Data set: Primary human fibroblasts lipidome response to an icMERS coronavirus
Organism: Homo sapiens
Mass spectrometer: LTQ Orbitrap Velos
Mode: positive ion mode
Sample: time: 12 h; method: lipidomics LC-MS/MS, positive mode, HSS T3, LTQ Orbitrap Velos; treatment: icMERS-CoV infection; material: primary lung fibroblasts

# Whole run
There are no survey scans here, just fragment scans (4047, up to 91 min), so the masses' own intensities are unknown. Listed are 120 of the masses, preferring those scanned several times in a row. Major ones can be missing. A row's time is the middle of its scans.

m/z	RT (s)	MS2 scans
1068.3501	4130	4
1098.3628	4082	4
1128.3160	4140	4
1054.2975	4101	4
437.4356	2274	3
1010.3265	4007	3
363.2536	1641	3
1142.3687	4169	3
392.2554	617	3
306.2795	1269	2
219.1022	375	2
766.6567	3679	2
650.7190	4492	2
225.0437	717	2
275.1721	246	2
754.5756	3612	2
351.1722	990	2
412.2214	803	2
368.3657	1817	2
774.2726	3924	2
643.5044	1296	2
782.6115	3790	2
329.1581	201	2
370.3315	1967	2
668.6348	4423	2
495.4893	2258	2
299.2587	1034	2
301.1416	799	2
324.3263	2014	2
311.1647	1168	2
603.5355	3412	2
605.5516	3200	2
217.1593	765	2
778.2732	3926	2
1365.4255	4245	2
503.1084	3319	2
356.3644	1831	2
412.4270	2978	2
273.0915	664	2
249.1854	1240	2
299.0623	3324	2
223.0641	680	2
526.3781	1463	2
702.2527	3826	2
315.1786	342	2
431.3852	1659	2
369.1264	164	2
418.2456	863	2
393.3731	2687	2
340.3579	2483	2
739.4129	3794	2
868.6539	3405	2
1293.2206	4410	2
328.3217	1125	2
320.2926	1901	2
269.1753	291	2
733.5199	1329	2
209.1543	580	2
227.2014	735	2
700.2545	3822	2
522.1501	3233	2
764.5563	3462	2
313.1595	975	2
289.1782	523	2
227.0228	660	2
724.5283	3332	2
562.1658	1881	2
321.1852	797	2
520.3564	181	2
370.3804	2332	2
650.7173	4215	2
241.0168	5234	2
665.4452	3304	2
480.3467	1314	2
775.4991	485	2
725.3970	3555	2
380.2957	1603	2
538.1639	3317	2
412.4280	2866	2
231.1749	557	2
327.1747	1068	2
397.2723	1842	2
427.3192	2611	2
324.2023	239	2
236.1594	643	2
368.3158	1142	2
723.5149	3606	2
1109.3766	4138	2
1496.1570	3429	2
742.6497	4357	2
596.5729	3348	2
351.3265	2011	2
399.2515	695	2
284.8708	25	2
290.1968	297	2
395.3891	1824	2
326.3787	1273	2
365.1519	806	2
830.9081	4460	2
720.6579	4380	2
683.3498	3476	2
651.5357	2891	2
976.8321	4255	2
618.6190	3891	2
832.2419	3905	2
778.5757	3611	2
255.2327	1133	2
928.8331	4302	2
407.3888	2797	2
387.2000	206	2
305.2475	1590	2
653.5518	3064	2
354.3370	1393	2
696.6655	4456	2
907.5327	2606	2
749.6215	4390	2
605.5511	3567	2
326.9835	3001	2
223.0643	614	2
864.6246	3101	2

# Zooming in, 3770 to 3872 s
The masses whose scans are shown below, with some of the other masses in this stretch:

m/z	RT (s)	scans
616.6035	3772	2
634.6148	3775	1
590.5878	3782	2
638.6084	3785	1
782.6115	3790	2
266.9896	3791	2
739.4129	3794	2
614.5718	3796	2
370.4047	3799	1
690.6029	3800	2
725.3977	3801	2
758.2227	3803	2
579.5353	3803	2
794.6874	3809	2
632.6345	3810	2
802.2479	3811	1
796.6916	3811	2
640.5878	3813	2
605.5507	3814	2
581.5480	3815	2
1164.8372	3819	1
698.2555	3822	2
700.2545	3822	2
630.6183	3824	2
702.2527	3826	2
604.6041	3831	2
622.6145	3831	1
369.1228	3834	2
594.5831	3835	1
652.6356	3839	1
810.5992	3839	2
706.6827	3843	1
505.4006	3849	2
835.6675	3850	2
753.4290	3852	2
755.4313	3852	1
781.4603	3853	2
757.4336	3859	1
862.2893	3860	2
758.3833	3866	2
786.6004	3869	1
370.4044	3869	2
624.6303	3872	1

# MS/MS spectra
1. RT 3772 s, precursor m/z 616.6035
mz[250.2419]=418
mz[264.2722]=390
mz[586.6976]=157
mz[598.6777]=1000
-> Ion formula C41H78NO2+; adduct and structure open. This scan alone may not settle the call. Much of the strong signal is not assigned to this ion.

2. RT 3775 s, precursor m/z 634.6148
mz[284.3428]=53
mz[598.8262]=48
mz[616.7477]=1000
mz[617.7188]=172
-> Reads as inorganic or metal-containing ion. Estimated probability 0.65.

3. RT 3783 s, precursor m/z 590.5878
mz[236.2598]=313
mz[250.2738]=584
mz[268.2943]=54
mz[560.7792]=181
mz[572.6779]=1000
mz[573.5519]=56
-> Ion formula C39H76NO2+; adduct and structure open. This scan alone may not settle the call. Much of the strong signal is not assigned to this ion.

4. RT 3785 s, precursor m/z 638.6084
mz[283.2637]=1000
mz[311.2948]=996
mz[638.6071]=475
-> Best ion formula, uncertain: C40H80NO4+. Estimated probability 0.85.
Peak formulas, by exact mass: m/z 283.2637 C18H35O2+; m/z 311.2948 C20H39O2+; m/z 638.6071 C40H80NO4+ (precursor)

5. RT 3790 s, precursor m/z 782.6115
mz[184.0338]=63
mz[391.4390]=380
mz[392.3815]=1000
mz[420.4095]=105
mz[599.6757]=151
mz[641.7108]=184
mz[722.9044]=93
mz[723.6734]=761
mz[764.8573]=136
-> Best ion formula, uncertain: C45H85NO7P+. This scan alone may not settle the call. Much of the strong signal is not assigned to this ion.

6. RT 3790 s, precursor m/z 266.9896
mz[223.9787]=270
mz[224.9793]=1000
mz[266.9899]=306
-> Reads as inorganic or metal-containing ion. Estimated probability 0.80.

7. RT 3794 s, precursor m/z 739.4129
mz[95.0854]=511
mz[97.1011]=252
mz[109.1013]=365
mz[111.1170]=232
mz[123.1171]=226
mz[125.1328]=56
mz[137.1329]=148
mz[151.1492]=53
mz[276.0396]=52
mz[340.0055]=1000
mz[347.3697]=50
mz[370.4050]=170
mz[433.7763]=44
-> By mass alone: 137.1329 C10H17+, 125.1328 C9H17+, 123.1171 C9H15+, 111.1170 C8H15+, 109.1013 C8H13+, 97.1011 C7H13+, 95.0854 C7H11+. No formula scored well. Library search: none.

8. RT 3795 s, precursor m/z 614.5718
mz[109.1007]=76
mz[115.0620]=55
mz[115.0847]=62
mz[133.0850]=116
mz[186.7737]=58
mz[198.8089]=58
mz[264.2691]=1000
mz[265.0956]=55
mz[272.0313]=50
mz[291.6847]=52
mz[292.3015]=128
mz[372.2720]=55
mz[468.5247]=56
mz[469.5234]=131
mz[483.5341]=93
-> Best ion formula, uncertain: C37H76NO5+. This scan alone may not settle the call. Estimated probability 0.84.
Peak formulas, by exact mass: m/z 109.1007 C8H13+; m/z 264.2691 C18H34N+; m/z 292.3015 C20H38N+

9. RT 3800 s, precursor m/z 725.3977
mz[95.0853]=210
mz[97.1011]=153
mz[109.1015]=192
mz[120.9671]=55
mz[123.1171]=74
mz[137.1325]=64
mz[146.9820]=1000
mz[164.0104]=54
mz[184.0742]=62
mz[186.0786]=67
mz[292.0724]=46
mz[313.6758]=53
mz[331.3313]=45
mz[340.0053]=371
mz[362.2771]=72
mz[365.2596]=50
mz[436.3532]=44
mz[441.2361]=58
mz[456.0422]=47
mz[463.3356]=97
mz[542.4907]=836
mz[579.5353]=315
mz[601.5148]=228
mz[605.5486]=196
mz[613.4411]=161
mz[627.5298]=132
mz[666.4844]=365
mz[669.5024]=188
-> By mass alone: 137.1325 C10H17+, 123.1171 C9H15+, 109.1015 C8H13+, 97.1011 C7H13+, 95.0853 C7H11+. No formula scored well. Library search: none.

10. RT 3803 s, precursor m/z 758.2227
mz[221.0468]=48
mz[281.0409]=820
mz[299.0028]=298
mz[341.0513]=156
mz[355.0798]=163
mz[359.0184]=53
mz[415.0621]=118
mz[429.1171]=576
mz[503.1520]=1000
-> Reads as siloxane background ion. This scan alone may not settle the call. Estimated probability 0.93.

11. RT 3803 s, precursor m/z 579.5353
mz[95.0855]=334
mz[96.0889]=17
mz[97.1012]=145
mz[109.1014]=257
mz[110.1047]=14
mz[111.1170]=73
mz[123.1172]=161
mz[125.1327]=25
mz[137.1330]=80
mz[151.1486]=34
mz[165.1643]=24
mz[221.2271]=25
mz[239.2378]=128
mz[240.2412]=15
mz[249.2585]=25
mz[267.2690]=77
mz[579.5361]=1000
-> Best ion formula, uncertain: C37H71O4+.
Peak formulas, by exact mass: m/z 95.0855 C7H11+; m/z 97.1012 C7H13+; m/z 109.1014 C8H13+; m/z 111.1170 C8H15+; m/z 123.1172 C9H15+; m/z 125.1327 C9H17+; m/z 137.1330 C10H17+; m/z 151.1486 C11H19+; m/z 165.1643 C12H21+; m/z 221.2271 C16H29+; m/z 239.2378 C16H31O+; m/z 249.2585 C18H33+; m/z 267.2690 C18H35O+; m/z 579.5361 C37H71O4+ (precursor)

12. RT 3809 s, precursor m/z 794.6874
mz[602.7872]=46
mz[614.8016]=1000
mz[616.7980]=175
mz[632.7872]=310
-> Ion formula C48H92NO7+; adduct and structure open. This scan alone may not settle the call. Much of the strong signal is not assigned to this ion.

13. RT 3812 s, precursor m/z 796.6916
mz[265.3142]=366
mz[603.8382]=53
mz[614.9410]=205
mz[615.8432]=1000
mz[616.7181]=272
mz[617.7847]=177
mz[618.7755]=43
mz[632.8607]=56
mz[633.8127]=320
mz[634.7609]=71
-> Best ion formula, uncertain: C48H92NO7+. What was isolated is the M+2 isotope of that ion.

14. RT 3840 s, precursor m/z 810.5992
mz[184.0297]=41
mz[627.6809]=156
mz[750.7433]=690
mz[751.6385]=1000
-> Ion formula C46H85NO8P+; adduct and structure open. This scan alone may not settle the call.

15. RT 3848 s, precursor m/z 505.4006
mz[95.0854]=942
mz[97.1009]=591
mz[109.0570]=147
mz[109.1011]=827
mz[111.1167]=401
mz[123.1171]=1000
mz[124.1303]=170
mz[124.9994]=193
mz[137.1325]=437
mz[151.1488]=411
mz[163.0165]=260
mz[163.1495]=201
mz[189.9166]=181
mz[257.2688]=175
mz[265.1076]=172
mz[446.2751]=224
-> By mass alone: 151.1488 C11H19+, 137.1325 C10H17+, 123.1171 C9H15+, 111.1167 C8H15+, 109.1011 C8H13+, 97.1009 C7H13+, 95.0854 C7H11+. No formula scored well. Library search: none.

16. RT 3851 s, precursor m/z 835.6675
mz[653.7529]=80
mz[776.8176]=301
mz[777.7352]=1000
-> Ion formula C47H93N2NaO6P+; adduct and structure open. This scan alone may not settle the call. Much of the strong signal is not assigned to this ion.

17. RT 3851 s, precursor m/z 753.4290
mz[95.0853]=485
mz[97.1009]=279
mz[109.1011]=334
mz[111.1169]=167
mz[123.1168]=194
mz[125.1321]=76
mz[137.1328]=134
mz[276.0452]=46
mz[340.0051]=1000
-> By mass alone: 137.1328 C10H17+, 125.1321 C9H17+, 123.1168 C9H15+, 111.1169 C8H15+, 109.1011 C8H13+, 97.1009 C7H13+, 95.0853 C7H11+. No formula scored well. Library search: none.

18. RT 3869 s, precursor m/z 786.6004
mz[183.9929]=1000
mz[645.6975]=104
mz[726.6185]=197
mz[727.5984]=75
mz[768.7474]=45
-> Best ion formula, uncertain: C44H85NO8P+. Estimated probability 0.72.
Peak formulas, by exact mass: m/z 183.9929 C7H5O4P+•; m/z 727.5984 C43H84O6P+ (loss of CHNO2)

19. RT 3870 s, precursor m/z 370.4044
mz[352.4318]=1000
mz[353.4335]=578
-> Ion formula C24H52NO+; adduct and structure open. This scan alone may not settle the call.

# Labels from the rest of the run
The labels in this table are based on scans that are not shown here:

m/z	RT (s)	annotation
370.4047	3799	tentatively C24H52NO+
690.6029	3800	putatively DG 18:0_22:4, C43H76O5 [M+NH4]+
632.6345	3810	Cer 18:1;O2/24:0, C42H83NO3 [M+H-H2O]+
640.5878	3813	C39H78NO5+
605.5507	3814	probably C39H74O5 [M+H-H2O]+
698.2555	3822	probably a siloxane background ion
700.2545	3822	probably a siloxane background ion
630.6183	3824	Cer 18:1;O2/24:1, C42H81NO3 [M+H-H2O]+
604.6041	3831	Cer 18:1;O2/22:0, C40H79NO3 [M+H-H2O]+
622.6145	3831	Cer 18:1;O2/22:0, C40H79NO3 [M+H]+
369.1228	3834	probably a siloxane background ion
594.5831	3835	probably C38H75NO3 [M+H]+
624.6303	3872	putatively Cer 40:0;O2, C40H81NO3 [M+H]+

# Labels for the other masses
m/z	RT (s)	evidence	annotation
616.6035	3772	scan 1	probably C41H78NO2+ (the spectrum may be mixed)
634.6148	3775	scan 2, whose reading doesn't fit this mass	unlabelled
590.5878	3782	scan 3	probably C39H76NO2+ (the spectrum may be mixed)
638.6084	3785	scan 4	tentatively C40H80NO4+
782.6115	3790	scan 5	tentatively C45H85NO7P+ (the spectrum may be mixed)
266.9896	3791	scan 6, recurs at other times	probably an inorganic or metal-containing ion (perhaps background, or a peak's tail)
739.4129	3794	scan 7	unlabelled
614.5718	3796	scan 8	tentatively C37H76NO5+
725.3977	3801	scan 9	unlabelled
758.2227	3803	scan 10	probably a siloxane background ion
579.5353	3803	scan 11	tentatively C37H71O4+
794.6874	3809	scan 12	probably C48H92NO7+ (the spectrum may be mixed)
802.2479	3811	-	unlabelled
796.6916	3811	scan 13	perhaps an isotope peak of C48H92NO7+
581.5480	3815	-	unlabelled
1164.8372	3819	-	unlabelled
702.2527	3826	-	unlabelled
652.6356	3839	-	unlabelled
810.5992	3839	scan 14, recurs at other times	probably C46H85NO8P+ (perhaps background, or a peak's tail)
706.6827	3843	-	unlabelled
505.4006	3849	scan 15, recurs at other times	unlabelled (perhaps background, or a peak's tail)
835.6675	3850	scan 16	probably C47H93N2NaO6P+ (the spectrum may be mixed)
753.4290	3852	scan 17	unlabelled
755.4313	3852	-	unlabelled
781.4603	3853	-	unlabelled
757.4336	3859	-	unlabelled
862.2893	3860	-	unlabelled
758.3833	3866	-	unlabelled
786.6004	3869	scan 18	tentatively C44H85NO8P+
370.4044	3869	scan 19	probably C24H52NO+